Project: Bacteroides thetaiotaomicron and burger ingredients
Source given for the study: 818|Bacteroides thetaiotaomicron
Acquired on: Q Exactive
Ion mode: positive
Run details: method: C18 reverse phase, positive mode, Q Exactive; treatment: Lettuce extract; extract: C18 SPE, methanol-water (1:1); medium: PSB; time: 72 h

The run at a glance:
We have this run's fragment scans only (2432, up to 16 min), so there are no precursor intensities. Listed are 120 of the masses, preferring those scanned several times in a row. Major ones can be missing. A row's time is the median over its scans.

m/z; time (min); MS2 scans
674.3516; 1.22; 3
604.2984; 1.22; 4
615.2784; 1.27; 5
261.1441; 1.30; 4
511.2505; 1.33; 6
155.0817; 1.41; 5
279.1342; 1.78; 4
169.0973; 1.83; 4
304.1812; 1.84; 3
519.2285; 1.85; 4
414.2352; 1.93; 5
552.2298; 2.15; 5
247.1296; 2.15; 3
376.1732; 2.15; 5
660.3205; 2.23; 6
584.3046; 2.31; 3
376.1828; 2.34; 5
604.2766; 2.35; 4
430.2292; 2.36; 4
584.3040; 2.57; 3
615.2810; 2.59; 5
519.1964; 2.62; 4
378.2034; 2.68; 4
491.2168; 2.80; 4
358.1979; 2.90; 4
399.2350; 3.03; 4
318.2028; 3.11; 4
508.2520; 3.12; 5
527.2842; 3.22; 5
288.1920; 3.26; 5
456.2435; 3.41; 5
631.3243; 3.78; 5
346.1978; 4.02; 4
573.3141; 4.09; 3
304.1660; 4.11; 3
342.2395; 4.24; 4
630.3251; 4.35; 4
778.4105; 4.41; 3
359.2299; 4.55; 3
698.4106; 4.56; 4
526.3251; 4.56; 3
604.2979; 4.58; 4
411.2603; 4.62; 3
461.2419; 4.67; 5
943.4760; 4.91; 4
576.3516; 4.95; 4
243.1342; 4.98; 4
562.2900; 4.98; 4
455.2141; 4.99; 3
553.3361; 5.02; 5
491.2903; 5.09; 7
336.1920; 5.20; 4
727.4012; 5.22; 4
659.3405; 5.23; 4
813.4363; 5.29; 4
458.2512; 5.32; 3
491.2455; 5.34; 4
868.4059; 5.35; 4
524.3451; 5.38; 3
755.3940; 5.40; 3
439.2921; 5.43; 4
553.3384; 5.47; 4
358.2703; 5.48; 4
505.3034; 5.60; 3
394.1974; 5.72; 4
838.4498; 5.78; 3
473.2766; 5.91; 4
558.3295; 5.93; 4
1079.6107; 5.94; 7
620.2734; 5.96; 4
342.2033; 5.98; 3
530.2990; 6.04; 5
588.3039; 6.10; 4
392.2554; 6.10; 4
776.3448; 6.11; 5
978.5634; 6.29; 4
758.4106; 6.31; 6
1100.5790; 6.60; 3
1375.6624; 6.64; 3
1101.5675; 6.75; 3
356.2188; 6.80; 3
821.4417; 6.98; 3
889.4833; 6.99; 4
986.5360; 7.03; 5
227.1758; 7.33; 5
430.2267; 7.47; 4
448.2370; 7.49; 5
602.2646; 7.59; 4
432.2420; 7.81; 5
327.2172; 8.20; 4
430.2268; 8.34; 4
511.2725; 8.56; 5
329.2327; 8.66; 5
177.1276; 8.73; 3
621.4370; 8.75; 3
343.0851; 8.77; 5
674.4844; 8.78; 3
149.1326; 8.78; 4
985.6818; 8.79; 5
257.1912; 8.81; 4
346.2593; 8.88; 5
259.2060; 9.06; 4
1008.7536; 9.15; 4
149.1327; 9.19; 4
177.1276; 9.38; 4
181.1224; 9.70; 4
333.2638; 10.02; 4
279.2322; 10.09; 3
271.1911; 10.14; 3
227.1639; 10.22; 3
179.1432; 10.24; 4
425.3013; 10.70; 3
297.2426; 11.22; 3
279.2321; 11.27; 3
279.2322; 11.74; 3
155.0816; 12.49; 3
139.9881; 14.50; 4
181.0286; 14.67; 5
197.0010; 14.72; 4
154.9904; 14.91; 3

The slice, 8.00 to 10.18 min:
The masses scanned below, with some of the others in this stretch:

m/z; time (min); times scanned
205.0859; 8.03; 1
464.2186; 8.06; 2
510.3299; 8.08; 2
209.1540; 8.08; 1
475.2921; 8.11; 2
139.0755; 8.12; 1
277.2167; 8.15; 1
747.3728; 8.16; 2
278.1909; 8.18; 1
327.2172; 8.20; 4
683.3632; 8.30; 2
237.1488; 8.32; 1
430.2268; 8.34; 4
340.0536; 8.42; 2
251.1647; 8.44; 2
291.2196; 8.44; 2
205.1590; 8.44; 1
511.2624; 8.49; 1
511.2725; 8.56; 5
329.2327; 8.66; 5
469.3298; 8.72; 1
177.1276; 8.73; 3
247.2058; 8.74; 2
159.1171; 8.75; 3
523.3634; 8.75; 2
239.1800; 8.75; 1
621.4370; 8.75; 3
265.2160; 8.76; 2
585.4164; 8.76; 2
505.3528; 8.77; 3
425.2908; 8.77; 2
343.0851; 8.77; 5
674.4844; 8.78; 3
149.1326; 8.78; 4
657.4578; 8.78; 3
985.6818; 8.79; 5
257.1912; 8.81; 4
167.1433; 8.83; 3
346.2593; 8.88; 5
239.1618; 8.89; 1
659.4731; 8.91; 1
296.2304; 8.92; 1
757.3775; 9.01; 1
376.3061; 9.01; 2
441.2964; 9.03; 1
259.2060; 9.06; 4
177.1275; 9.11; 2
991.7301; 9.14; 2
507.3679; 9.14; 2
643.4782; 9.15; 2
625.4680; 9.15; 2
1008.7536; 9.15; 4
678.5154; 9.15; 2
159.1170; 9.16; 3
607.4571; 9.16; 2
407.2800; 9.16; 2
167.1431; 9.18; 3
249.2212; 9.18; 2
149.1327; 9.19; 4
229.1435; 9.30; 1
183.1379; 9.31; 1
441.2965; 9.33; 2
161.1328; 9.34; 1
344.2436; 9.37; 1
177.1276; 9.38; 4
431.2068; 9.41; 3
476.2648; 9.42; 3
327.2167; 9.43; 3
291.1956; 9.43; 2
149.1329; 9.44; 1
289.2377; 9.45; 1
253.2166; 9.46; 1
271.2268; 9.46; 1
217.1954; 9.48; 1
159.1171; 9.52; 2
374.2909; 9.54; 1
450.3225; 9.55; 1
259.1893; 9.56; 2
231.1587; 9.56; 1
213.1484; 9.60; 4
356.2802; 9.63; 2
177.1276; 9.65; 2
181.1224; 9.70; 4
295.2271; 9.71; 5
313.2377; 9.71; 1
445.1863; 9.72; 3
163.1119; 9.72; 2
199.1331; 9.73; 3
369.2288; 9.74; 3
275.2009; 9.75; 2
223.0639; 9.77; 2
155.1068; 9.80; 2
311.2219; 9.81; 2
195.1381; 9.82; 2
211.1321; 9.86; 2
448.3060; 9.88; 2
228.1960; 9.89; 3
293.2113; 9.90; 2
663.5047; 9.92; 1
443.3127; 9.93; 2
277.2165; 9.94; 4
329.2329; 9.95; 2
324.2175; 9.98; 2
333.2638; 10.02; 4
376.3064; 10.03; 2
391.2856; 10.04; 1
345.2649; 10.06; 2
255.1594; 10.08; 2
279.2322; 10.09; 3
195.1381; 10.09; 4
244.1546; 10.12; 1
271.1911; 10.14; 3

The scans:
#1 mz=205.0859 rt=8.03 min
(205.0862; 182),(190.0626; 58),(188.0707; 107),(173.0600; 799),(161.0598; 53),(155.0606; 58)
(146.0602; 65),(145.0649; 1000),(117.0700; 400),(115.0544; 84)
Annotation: Ion formula C12H13O3+; adduct and structure open. Class: Naphthalenes.
Fragment ions:
115.0544 C9H7+ (C3H6O3 lost)
117.0700 C9H9+ (C3H4O3 lost)
145.0649 C10H9O+ (C2H4O2 lost)
161.0598 C10H9O2+ (C2H4O lost)
173.0600 C11H9O2+ (CH4O lost)
205.0862 C12H13O3+ (precursor)

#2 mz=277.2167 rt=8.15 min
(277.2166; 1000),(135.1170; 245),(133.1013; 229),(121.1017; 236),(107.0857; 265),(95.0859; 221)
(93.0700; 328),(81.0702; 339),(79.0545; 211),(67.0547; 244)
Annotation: Lipid FA 18:4 (C18H28O2, [M+H]+), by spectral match.
Fragment ions:
67.0547 C5H7+
79.0545 C6H7+
81.0702 C6H9+
93.0700 C7H9+
95.0859 C7H11+
107.0857 C8H11+
121.1017 C9H13+
133.1013 C10H13+
135.1170 C10H15+
277.2166 C18H29O2+ (precursor)

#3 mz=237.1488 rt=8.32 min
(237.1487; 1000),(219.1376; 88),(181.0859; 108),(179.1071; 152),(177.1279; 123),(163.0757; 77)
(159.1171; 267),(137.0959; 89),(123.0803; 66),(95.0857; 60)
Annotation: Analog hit: 6-Oxocativic acid | CC1=CC(=O)C2C(C)(C)CCCC2(C)C1CCC(C)CC(=O)O | [M+H]+ | delta -84.0939 | -C6H12. Likely C14H20O3, observed as [M+H]+. The formula is firmer than the structure.
Fragment ions:
95.0857 C7H11+
123.0803 C8H11O+
137.0959 C9H13O+
159.1171 C12H15+ (C2H6O3 lost)
163.0757 C10H11O2+ (C4H10O lost)
177.1279 C12H17O+ (C2H4O2 lost)
179.1071 C11H15O2+ (C3H6O lost)
219.1376 C14H19O2+ (H2O lost)
237.1487 C14H21O3+ (precursor)

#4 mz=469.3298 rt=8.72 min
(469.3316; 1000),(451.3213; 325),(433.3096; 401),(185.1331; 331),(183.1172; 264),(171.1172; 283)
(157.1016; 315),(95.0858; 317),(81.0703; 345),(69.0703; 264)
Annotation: Tentative composition C30H45O4+. This scan alone may not settle the call.
Fragment ions:
69.0703 C5H9+
81.0703 C6H9+
95.0858 C7H11+
157.1016 C12H13+
171.1172 C13H15+
183.1172 C14H15+
185.1331 C14H17+
433.3096 C30H41O2+ (2 H2O lost)
451.3213 C30H43O3+ (H2O lost)
469.3316 C30H45O4+ (precursor)

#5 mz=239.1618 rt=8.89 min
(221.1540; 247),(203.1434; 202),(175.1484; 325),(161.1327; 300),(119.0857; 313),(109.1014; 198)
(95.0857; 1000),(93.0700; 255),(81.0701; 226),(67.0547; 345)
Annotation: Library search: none. No confident formula.

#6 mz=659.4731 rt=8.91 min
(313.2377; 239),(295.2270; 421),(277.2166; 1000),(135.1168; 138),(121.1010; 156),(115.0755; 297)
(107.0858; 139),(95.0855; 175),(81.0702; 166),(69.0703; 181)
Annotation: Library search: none. No confident formula. By mass alone: 135.1168 C10H15+, 121.1010 C9H13+, 115.0755 C6H11O2+, 107.0858 C8H11+, 95.0855 C7H11+, 81.0702 C6H9+, 69.0703 C5H9+.

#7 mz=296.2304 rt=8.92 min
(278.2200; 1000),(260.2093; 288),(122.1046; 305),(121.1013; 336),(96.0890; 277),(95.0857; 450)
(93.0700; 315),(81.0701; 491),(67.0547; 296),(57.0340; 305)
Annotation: Ion formula C18H31O3+; adduct and structure open. The selected precursor is its M+1 isotope peak.

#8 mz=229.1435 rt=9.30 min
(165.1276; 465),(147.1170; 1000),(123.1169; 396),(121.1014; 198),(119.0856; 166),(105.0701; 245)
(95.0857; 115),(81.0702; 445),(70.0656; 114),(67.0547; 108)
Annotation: FA 12:2;O2, C12H20O4, [M+H]+ (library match).
Fragment ions:
67.0547 C5H7+
81.0702 C6H9+
95.0857 C7H11+
105.0701 C8H9+
119.0856 C9H11+
121.1014 C9H13+
123.1169 C9H15+
147.1170 C11H15+
165.1276 C11H17O+ (CH2O2 + H2O lost)

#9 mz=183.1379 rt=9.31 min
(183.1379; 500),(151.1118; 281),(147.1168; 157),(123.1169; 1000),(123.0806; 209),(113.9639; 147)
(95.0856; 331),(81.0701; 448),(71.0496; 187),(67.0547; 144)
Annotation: Ion formula C11H19O2+; adduct and structure open.
Fragment ions:
67.0547 C5H7+
71.0496 C4H7O+
81.0701 C6H9+
95.0856 C7H11+ (C4H8O2 lost)
123.0806 C8H11O+ (C3H8O lost)
123.1169 C9H15+ (C2H4O2 lost)
147.1168 C11H15+ (2 H2O lost)
151.1118 C10H15O+ (CH4O lost)
183.1379 C11H19O2+ (precursor)

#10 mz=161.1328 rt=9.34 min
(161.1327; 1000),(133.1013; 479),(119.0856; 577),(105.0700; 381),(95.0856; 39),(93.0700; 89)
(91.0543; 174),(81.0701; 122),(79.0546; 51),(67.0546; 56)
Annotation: Ion formula C12H17+; adduct and structure open.
Fragment ions:
67.0546 C5H7+ (C7H10 lost)
79.0546 C6H7+ (C6H10 lost)
81.0701 C6H9+ (C6H8 lost)
91.0543 C7H7+ (C5H10 lost)
93.0700 C7H9+ (C5H8 lost)
95.0856 C7H11+ (C5H6 lost)
105.0700 C8H9+ (C4H8 lost)
119.0856 C9H11+ (C3H6 lost)
133.1013 C10H13+ (C2H4 lost)
161.1327 C12H17+ (precursor)

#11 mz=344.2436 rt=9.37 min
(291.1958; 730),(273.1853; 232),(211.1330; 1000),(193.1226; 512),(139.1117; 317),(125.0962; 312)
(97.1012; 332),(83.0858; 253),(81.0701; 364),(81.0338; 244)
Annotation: Likely formula C18H30O5 ([M+NH4]+, ion C18H34NO5+).
Fragment ions:
81.0338 C5H5O+
81.0701 C6H9+
83.0858 C6H11+
97.1012 C7H13+
125.0962 C8H13O+
139.1117 C9H15O+
211.1330 C12H19O3+
273.1853 C18H25O2+
291.1958 C18H27O3+ (2 H2O + NH3 lost)

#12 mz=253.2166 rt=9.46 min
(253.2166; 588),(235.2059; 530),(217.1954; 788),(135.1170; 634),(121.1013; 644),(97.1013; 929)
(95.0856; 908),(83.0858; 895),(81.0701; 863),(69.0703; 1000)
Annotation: Ion formula C16H29O2+; adduct and structure open. Class: Fatty Acyls.
Fragment ions:
69.0703 C5H9+
81.0701 C6H9+
83.0858 C6H11+
95.0856 C7H11+
97.1013 C7H13+
121.1013 C9H13+
135.1170 C10H15+
217.1954 C16H25+ (2 H2O lost)
235.2059 C16H27O+ (H2O lost)
253.2166 C16H29O2+ (precursor)

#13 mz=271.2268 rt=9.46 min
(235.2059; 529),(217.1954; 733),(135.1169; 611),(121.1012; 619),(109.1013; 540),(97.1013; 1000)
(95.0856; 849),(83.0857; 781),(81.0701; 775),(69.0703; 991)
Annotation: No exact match. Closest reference: Nephrosteranic acid, CCCCCCCCCCCC1OC(=O)C(C)C1C(=O)O ([M+H]+ 299.2217), shifted by -27.9949 (-CO). Ion C16H31O3+, neutral C16H30O3. The scaffold is a hypothesis.
Fragment ions:
69.0703 C5H9+
81.0701 C6H9+
83.0857 C6H11+
95.0856 C7H11+
97.1013 C7H13+
109.1013 C8H13+
121.1012 C9H13+
135.1169 C10H15+
217.1954 C16H25+ (3 H2O lost)
235.2059 C16H27O+ (2 H2O lost)

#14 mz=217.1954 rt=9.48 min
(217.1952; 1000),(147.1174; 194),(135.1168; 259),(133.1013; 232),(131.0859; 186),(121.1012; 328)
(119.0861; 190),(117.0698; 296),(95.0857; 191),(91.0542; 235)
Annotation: The ion is best explained as C16H25+.
Fragment ions:
91.0542 C7H7+
95.0857 C7H11+
117.0698 C9H9+
119.0861 C9H11+ (C7H14 lost)
121.1012 C9H13+ (C7H12 lost)
131.0859 C10H11+ (C6H14 lost)
133.1013 C10H13+ (C6H12 lost)
135.1168 C10H15+ (C6H10 lost)
147.1174 C11H15+ (C5H10 lost)
217.1952 C16H25+ (precursor)

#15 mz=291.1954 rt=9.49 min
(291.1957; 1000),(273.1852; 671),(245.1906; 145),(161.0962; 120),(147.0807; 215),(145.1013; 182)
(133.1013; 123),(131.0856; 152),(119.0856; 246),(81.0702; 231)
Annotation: Ion formula C18H27O3+; adduct and structure open.
Fragment ions:
81.0702 C6H9+
119.0856 C9H11+
131.0856 C10H11+
133.1013 C10H13+
145.1013 C11H13+
147.0807 C10H11O+
161.0962 C11H13O+
245.1906 C17H25O+ (CH2O2 lost)
273.1852 C18H25O2+ (H2O lost)
291.1957 C18H27O3+ (precursor)

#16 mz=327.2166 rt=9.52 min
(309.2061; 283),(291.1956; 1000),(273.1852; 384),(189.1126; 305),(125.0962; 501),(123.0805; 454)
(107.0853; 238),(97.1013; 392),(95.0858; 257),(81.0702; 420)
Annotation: Elutes with scan 11, and together they fit one molecule, C18H30O5, as [M+NH4]+ there and [M+H]+ here. That would make the ion C18H31O5+.
Fragment ions:
81.0702 C6H9+
95.0858 C7H11+
97.1013 C7H13+
107.0853 C8H11+
123.0805 C8H11O+
125.0962 C8H13O+
273.1852 C18H25O2+ (3 H2O lost)
291.1956 C18H27O3+ (2 H2O lost)
309.2061 C18H29O4+ (H2O lost)

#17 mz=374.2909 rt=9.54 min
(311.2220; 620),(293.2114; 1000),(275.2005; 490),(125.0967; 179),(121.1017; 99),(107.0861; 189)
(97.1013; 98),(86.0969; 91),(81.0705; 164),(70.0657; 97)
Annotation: Tentative composition C20H40NO5+. This ion alone may not settle the call.
Fragment ions:
70.0657 C4H8N+
81.0705 C6H9+
86.0969 C5H12N+
97.1013 C7H13+
107.0861 C8H11+
121.1017 C9H13+
125.0967 C8H13O+
275.2005 C18H27O2+
293.2114 C18H29O3+
311.2220 C18H31O4+

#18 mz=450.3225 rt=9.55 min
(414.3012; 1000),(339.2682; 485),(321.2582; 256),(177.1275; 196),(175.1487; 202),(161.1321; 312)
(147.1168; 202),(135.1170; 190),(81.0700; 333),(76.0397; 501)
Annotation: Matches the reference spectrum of Glycoursodeoxycholic acid. Formula C26H43NO5, ion [M+H]+, structure CC(CCC(=O)NCC(=O)O)C1CCC2C3C(O)CC4CC(O)CCC4(C)C3CCC12C. The isomer glycodeoxycholic acid (CC(CCC(=O)NCC(=O)O)C1CCC2C3CCC4CC(O)CCC4(C)C3CC(O)C12C) fits about as well. Class: Lipids and lipid-like molecules / Steroids and steroid derivatives.
Fragment ions:
76.0397 C2H6NO2+
81.0700 C6H9+
135.1170 C10H15+
147.1168 C11H15+
161.1321 C12H17+
175.1487 C13H19+
177.1275 C12H17O+
321.2582 C24H33+
339.2682 C24H35O+
414.3012 C26H40NO3+ (2 H2O lost)

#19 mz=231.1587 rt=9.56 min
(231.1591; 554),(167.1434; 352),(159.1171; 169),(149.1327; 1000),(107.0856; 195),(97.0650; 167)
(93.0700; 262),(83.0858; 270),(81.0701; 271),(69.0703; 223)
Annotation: [M+H]+, C12H22O4, O=C(O)CCCCCCCCCCC(=O)O, Dodecanedioic acid [level 2] Shorthand FA 12:1;O2. Chain, branch and double-bond positions are not determined.
Fragment ions:
69.0703 C5H9+
81.0701 C6H9+
83.0858 C6H11+
93.0700 C7H9+
97.0650 C6H9O+
107.0856 C8H11+
149.1327 C11H17+
159.1171 C12H15+
167.1434 C11H19O+ (CH2O2 + H2O lost)
231.1591 C12H23O4+ (precursor)

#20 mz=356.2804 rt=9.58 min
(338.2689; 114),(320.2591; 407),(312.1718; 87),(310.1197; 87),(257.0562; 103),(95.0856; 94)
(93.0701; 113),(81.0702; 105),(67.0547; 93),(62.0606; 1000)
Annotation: Likely formula C20H37NO4 ([M+H]+, ion C20H38NO4+). Class: Organonitrogen compounds.
Fragment ions:
62.0606 C2H8NO+
67.0547 C5H7+
81.0702 C6H9+
93.0701 C7H9+
95.0856 C7H11+
320.2591 C20H34NO2+ (2 H2O lost)
338.2689 C20H36NO3+ (H2O lost)

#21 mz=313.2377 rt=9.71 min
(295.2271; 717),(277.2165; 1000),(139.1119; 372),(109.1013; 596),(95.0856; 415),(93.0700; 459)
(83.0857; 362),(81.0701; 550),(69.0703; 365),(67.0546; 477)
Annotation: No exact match. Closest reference: FA 18:2;O3 ([M+H-H2O]+ 311.2217), shifted by +2.0157 (+H2). That gives C18H33O4+. Reads as two more hydrogens (a reduced form). The formula is firmer than the structure.
Fragment ions:
67.0546 C5H7+
69.0703 C5H9+
81.0701 C6H9+
83.0857 C6H11+
93.0700 C7H9+
95.0856 C7H11+
109.1013 C8H13+
139.1119 C9H15O+
277.2165 C18H29O2+ (2 H2O lost)
295.2271 C18H31O3+ (H2O lost)

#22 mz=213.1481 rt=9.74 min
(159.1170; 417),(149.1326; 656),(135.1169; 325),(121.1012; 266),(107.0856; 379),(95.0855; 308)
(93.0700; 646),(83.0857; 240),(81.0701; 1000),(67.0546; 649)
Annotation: Ion formula C12H21O3+; adduct and structure open.
Fragment ions:
67.0546 C5H7+
81.0701 C6H9+
83.0857 C6H11+
93.0700 C7H9+
95.0855 C7H11+
107.0856 C8H11+
121.1012 C9H13+ (C3H8O3 lost)
135.1169 C10H15+ (C2H6O3 lost)
149.1326 C11H17+ (CH2O2 + H2O lost)
159.1170 C12H15+ (3 H2O lost)

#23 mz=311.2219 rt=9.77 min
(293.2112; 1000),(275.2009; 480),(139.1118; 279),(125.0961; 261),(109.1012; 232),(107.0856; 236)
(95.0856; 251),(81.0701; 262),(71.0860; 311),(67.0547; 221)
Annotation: Ion formula C18H31O4+; adduct and structure open.
Fragment ions:
67.0547 C5H7+
71.0860 C5H11+
81.0701 C6H9+
95.0856 C7H11+
107.0856 C8H11+
109.1012 C8H13+
125.0961 C8H13O+
139.1118 C9H15O+
275.2009 C18H27O2+ (2 H2O lost)
293.2112 C18H29O3+ (H2O lost)

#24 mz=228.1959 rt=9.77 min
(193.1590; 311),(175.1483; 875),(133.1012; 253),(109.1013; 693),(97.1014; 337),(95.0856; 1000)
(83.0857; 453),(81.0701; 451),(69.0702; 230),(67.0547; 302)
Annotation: Ion formula C13H26NO2+; adduct and structure open.
Fragment ions:
67.0547 C5H7+
69.0702 C5H9+
81.0701 C6H9+
83.0857 C6H11+
95.0856 C7H11+
97.1014 C7H13+
109.1013 C8H13+
133.1012 C10H13+
175.1483 C13H19+ (2 H2O + NH3 lost)
193.1590 C13H21O+ (H2O + NH3 lost)

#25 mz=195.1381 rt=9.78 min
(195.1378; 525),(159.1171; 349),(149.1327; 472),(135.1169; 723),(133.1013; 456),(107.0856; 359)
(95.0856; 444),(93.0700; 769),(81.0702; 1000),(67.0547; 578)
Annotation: Ion formula C12H19O2+; adduct and structure open.
Fragment ions:
67.0547 C5H7+
81.0702 C6H9+
93.0700 C7H9+
95.0856 C7H11+
107.0856 C8H11+ (C4H8O2 lost)
133.1013 C10H13+ (C2H6O2 lost)
135.1169 C10H15+ (C2H4O2 lost)
149.1327 C11H17+ (CH2O2 lost)
159.1171 C12H15+ (2 H2O lost)
195.1378 C12H19O2+ (precursor)

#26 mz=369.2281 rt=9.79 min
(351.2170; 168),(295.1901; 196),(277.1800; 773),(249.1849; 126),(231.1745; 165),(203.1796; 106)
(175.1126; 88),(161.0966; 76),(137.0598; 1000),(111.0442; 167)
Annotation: Ion formula C20H33O6+; adduct and structure open.
Fragment ions:
111.0442 C6H7O2+
137.0598 C8H9O2+
161.0966 C11H13O+
175.1126 C12H15O+
203.1796 C15H23+
231.1745 C16H23O+
249.1849 C16H25O2+
277.1800 C17H25O3+ (C3H8O3 lost)
295.1901 C17H27O4+ (C3H6O2 lost)
351.2170 C20H31O5+ (H2O lost)

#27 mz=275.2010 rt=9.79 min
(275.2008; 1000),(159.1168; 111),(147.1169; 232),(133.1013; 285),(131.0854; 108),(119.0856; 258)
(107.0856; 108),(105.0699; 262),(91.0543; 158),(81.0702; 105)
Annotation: Ion formula C18H27O2+; adduct and structure open. Class: Fatty Acyls.
Fragment ions:
81.0702 C6H9+
91.0543 C7H7+
105.0699 C8H9+
107.0856 C8H11+
119.0856 C9H11+
131.0854 C10H11+
133.1013 C10H13+
147.1169 C11H15+
159.1168 C12H15+
275.2008 C18H27O2+ (precursor)

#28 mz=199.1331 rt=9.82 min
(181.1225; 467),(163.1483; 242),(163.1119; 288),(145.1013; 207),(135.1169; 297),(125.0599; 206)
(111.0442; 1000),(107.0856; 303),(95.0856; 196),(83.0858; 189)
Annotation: Ion formula C11H19O3+; adduct and structure open.
Fragment ions:
83.0858 C6H11+
95.0856 C7H11+
107.0856 C8H11+ (C3H8O3 lost)
111.0442 C6H7O2+ (C5H12O lost)
125.0599 C7H9O2+ (C4H10O lost)
135.1169 C10H15+ (CH2O2 + H2O lost)
145.1013 C11H13+ (3 H2O lost)
163.1119 C11H15O+ (2 H2O lost)
181.1225 C11H17O2+ (H2O lost)

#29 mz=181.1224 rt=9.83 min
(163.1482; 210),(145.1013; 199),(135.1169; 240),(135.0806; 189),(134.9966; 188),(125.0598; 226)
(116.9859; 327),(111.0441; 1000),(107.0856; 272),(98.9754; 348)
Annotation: Ion formula C11H17O2+; adduct and structure open.
Fragment ions:
107.0856 C8H11+ (C3H6O2 lost)
111.0441 C6H7O2+ (C5H10 lost)
125.0598 C7H9O2+ (C4H8 lost)
135.0806 C9H11O+ (C2H6O lost)
135.1169 C10H15+ (CH2O2 lost)
145.1013 C11H13+ (2 H2O lost)

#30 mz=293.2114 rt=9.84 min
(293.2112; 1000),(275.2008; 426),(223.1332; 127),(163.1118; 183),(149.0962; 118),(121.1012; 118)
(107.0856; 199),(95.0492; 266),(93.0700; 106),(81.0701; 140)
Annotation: Ion formula C18H29O3+; adduct and structure open.
Fragment ions:
81.0701 C6H9+
93.0700 C7H9+
95.0492 C6H7O+
107.0856 C8H11+
121.1012 C9H13+
149.0962 C10H13O+
163.1118 C11H15O+
223.1332 C13H19O3+ (C5H10 lost)
275.2008 C18H27O2+ (H2O lost)
293.2112 C18H29O3+ (precursor)

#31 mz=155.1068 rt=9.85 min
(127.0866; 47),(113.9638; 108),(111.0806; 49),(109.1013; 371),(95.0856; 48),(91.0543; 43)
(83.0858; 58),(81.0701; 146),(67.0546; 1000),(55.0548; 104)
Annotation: Ion formula C9H15O2+; adduct and structure open.
Fragment ions:
55.0548 C4H7+
67.0546 C5H7+ (C4H8O2 lost)
81.0701 C6H9+ (C3H6O2 lost)
83.0858 C6H11+ (C3H4O2 lost)
91.0543 C7H7+
95.0856 C7H11+ (C2H4O2 lost)
109.1013 C8H13+ (CH2O2 lost)
111.0806 C7H11O+ (C2H4O lost)

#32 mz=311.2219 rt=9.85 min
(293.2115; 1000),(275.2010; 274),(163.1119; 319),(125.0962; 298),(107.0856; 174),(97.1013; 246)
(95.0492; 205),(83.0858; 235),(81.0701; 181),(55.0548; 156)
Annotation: Ion formula C18H31O4+; adduct and structure open.
Fragment ions:
55.0548 C4H7+
81.0701 C6H9+
83.0858 C6H11+
95.0492 C6H7O+
97.1013 C7H13+
107.0856 C8H11+
125.0962 C8H13O+
163.1119 C11H15O+
275.2010 C18H27O2+ (2 H2O lost)
293.2115 C18H29O3+ (H2O lost)

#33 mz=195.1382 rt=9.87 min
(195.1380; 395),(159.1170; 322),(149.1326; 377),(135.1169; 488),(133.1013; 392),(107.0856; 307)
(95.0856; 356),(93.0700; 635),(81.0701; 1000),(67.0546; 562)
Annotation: Ion formula C12H19O2+; adduct and structure open.
Fragment ions:
67.0546 C5H7+
81.0701 C6H9+
93.0700 C7H9+
95.0856 C7H11+
107.0856 C8H11+ (C4H8O2 lost)
133.1013 C10H13+ (C2H6O2 lost)
135.1169 C10H15+ (C2H4O2 lost)
149.1326 C11H17+ (CH2O2 lost)
159.1170 C12H15+ (2 H2O lost)
195.1380 C12H19O2+ (precursor)

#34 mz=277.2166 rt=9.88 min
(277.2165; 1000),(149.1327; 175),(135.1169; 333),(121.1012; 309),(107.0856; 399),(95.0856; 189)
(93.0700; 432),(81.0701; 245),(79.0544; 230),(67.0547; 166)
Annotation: Ion formula C18H29O2+; adduct and structure open.
Fragment ions:
67.0547 C5H7+
79.0544 C6H7+
81.0701 C6H9+
93.0700 C7H9+
95.0856 C7H11+
107.0856 C8H11+
121.1012 C9H13+
135.1169 C10H15+
149.1327 C11H17+
277.2165 C18H29O2+ (precursor)

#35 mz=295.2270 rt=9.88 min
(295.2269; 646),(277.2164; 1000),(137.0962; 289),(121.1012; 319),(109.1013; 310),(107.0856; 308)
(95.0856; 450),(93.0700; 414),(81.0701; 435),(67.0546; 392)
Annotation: Ion formula C18H31O3+; adduct and structure open.
Fragment ions:
67.0546 C5H7+
81.0701 C6H9+
93.0700 C7H9+
95.0856 C7H11+
107.0856 C8H11+
109.1013 C8H13+
121.1012 C9H13+
137.0962 C9H13O+
277.2164 C18H29O2+ (H2O lost)
295.2269 C18H31O3+ (precursor)

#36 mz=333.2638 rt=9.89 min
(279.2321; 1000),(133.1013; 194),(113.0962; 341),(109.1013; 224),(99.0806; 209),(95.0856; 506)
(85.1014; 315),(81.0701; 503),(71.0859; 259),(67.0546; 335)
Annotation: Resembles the [M+H]+ spectrum of FA 18:1;O2 (m/z 315.2530); the precursor differs by +H2O. That gives C18H37O5+. Probably water added: a hydrated form, or a less dehydrated ion of the same compound; the site is not known.
Fragment ions:
67.0546 C5H7+
71.0859 C5H11+
81.0701 C6H9+
85.1014 C6H13+
95.0856 C7H11+
99.0806 C6H11O+
109.1013 C8H13+
113.0962 C7H13O+
133.1013 C10H13+
279.2321 C18H31O2+ (3 H2O lost)

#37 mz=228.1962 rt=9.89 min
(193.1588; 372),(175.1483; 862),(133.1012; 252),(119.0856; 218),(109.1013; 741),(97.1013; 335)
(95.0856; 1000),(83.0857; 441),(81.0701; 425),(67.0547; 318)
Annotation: Ion formula C13H26NO2+; adduct and structure open. Class: Fatty Acyls.
Fragment ions:
67.0547 C5H7+
81.0701 C6H9+
83.0857 C6H11+
95.0856 C7H11+
97.1013 C7H13+
109.1013 C8H13+
119.0856 C9H11+
133.1012 C10H13+
175.1483 C13H19+ (2 H2O + NH3 lost)
193.1588 C13H21O+ (H2O + NH3 lost)

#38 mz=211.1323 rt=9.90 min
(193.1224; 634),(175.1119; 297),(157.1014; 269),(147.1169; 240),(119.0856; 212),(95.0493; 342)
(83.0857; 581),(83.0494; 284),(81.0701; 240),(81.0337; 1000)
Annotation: Level 4: C12H19O3+.
Fragment ions:
81.0337 C5H5O+
81.0701 C6H9+
83.0494 C5H7O+
83.0857 C6H11+
95.0493 C6H7O+
119.0856 C9H11+ (C3H8O3 lost)
147.1169 C11H15+ (CH2O2 + H2O lost)
157.1014 C12H13+ (3 H2O lost)
175.1119 C12H15O+ (2 H2O lost)
193.1224 C12H17O2+ (H2O lost)

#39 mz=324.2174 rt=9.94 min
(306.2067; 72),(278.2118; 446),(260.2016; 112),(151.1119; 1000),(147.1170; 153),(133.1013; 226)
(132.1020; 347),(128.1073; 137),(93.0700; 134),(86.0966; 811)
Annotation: JA-L-Ile, C18H29NO4, [M+H]+, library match (level 2). SMILES CCC=CCC1C(=O)CCC1CC(=O)NC(C(=O)O)C(C)CC Regioisomers cannot be ruled out by MS2.
Fragment ions:
86.0966 C5H12N+
93.0700 C7H9+
128.1073 C7H14NO+
132.1020 C6H14NO2+
133.1013 C10H13+
147.1170 C11H15+
151.1119 C10H15O+
260.2016 C17H26NO+ (CH2O2 + H2O lost)
278.2118 C17H28NO2+ (CH2O2 lost)
306.2067 C18H28NO3+ (H2O lost)

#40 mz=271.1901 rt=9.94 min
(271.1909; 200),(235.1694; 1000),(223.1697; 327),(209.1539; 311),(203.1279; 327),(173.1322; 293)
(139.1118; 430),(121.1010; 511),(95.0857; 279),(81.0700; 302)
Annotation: Likely formula C15H26O4 ([M+H]+, ion C15H27O4+).
Candidates for C15H26O4 [M+H]+, with the chance of each:
Ethylene brassylate, O=C1CCCCCCCCCCCC(=O)OCCO1, p=34%
CC1(CO)C(O)CCC2(C)C1CCCC21OCCO1, p=14%
none of these, p=52%
Fragment ions:
81.0700 C6H9+
95.0857 C7H11+
121.1010 C9H13+
139.1118 C9H15O+
173.1322 C13H17+
203.1279 C10H19O4+ (C5H8 lost)
209.1539 C13H21O2+ (C2H6O2 lost)
223.1697 C14H23O2+ (CH4O2 lost)
235.1694 C15H23O2+ (2 H2O lost)
271.1909 C15H27O4+ (precursor)

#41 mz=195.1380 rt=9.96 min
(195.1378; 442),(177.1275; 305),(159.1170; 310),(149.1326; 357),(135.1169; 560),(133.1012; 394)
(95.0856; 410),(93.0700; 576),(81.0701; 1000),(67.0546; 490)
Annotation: Ion formula C12H19O2+; adduct and structure open.
Fragment ions:
67.0546 C5H7+
81.0701 C6H9+
93.0700 C7H9+
95.0856 C7H11+
133.1012 C10H13+ (C2H6O2 lost)
135.1169 C10H15+ (C2H4O2 lost)
149.1326 C11H17+ (CH2O2 lost)
159.1170 C12H15+ (2 H2O lost)
177.1275 C12H17O+ (H2O lost)
195.1378 C12H19O2+ (precursor)

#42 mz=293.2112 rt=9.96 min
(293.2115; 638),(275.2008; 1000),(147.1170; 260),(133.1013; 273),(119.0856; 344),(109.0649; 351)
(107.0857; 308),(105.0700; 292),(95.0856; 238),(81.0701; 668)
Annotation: Ion formula C18H29O3+; adduct and structure open.
Fragment ions:
81.0701 C6H9+
95.0856 C7H11+
105.0700 C8H9+
107.0857 C8H11+
109.0649 C7H9O+
119.0856 C9H11+
133.1013 C10H13+
147.1170 C11H15+
275.2008 C18H27O2+ (H2O lost)
293.2115 C18H29O3+ (precursor)

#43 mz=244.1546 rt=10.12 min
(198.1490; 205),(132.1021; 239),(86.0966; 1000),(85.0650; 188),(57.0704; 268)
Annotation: Ion formula C12H22NO4+; adduct and structure open.
Fragment ions:
57.0704 C4H9+
85.0650 C5H9O+
86.0966 C5H12N+
132.1021 C6H14NO2+
198.1490 C11H20NO2+ (CH2O2 lost)

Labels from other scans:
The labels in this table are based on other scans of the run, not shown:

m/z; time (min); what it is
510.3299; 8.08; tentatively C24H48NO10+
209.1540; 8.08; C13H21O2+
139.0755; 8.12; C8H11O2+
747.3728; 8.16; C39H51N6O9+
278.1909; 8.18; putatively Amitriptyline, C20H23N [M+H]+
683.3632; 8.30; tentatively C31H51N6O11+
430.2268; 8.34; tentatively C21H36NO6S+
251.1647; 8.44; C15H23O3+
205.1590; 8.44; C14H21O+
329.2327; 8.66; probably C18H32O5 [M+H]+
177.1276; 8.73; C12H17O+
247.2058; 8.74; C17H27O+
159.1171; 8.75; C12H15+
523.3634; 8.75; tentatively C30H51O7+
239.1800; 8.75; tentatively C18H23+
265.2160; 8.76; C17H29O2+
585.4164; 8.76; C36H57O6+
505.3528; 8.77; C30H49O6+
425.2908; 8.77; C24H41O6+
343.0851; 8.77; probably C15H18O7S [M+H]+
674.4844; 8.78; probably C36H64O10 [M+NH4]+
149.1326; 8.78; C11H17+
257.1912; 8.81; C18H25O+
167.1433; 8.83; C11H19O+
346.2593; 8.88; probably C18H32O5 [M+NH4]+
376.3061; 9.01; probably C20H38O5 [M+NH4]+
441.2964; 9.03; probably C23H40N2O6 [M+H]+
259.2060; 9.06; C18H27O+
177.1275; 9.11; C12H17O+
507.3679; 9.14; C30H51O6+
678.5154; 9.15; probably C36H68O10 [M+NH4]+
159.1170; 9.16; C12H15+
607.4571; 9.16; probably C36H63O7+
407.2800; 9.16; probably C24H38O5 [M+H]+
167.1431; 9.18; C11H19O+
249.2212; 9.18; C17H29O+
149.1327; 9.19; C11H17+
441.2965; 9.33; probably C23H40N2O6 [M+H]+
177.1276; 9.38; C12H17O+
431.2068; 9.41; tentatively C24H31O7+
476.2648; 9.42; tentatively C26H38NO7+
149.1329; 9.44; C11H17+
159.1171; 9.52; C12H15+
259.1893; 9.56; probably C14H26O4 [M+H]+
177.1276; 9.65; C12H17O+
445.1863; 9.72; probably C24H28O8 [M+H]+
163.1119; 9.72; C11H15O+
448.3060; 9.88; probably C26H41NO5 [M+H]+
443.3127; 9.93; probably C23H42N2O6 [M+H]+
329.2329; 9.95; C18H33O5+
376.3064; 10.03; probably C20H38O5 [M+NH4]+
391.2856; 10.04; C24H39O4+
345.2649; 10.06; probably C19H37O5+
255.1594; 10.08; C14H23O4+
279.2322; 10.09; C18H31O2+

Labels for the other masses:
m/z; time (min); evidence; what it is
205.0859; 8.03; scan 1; C12H13O3+
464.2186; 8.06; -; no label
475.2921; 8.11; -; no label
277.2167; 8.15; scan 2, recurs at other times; putatively FA 18:4, C18H28O2 [M+H]+ (perhaps background, or a peak's tail)
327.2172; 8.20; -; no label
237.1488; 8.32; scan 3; probably C14H20O3 [M+H]+
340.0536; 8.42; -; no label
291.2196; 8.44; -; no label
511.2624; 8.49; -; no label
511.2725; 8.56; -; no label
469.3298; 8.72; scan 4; tentatively C30H45O4+
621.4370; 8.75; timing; probably [M+H-2H2O]+ of the molecule that gives 674.4844 (C36H64O10)
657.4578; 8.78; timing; probably [M+H]+ of the molecule that gives 674.4844 (C36H64O10)
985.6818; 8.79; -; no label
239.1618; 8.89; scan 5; no label
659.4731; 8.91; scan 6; no label
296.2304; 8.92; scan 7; perhaps an isotope peak of C18H31O3+
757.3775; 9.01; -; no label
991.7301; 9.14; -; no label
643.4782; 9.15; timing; probably [M+H-H2O]+ of the molecule that gives 678.5154 (C36H68O10)
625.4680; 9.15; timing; probably [M+H-2H2O]+ of the molecule that gives 678.5154 (C36H68O10)
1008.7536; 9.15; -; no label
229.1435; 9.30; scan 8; putatively FA 12:2;O2, C12H20O4 [M+H]+
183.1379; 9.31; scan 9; C11H19O2+
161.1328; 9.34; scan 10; C12H17+
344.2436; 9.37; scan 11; probably C18H30O5 [M+NH4]+
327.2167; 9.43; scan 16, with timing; probably [M+H]+ of the molecule that gives 344.2436 (C18H30O5)
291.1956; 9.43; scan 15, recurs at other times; C18H27O3+ (perhaps background, or a peak's tail)
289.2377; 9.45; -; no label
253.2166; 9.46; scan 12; C16H29O2+
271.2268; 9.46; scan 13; probably C16H30O3 [M+H]+
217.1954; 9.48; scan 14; C16H25+
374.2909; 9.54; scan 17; tentatively C20H40NO5+
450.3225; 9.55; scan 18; putatively Glycoursodeoxycholic acid or an isomer, C26H43NO5 [M+H]+
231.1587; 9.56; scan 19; putatively Dodecanedioic acid or an isomer, C12H22O4 [M+H]+
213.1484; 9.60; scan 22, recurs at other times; C12H21O3+ (perhaps background, or a peak's tail)
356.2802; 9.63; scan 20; probably C20H37NO4 [M+H]+
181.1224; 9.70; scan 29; C11H17O2+
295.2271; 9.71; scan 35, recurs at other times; C18H31O3+ (perhaps background, or a peak's tail)
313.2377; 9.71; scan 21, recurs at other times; C18H33O4+ (perhaps background, or a peak's tail)
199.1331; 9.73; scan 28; C11H19O3+
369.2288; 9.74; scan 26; C20H33O6+
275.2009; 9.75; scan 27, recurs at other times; C18H27O2+ (perhaps background, or a peak's tail)
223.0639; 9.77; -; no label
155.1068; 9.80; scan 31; C9H15O2+
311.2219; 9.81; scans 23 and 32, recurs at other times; C18H31O4+ (perhaps background, or a peak's tail)
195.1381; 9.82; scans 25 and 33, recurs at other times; C12H19O2+ (perhaps background, or a peak's tail)
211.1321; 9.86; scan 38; C12H19O3+
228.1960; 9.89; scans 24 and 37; C13H26NO2+
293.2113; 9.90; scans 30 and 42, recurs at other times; C18H29O3+ (perhaps background, or a peak's tail)
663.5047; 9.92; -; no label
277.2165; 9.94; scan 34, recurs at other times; C18H29O2+ (perhaps background, or a peak's tail)
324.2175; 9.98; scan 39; putatively JA-L-Ile or an isomer, C18H29NO4 [M+H]+
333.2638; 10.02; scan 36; C18H37O5+
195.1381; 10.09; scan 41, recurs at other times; C12H19O2+ (perhaps background, or a peak's tail)
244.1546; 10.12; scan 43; C12H22NO4+
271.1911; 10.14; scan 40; probably C15H26O4 [M+H]+

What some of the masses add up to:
- At 8.78 min, 3 masses probably come from one molecule, C36H64O10: 674.4844 [M+NH4]+, 657.4578 [M+H]+ and 621.4370 [M+H-2H2O]+.
- At 9.15 min, 3 masses probably come from one molecule, C36H68O10: 678.5154 [M+NH4]+, 643.4782 [M+H-H2O]+ and 625.4680 [M+H-2H2O]+.
- At 9.37 min, 2 masses probably come from one molecule, C18H30O5: 344.2436 [M+NH4]+ and 327.2167 [M+H]+.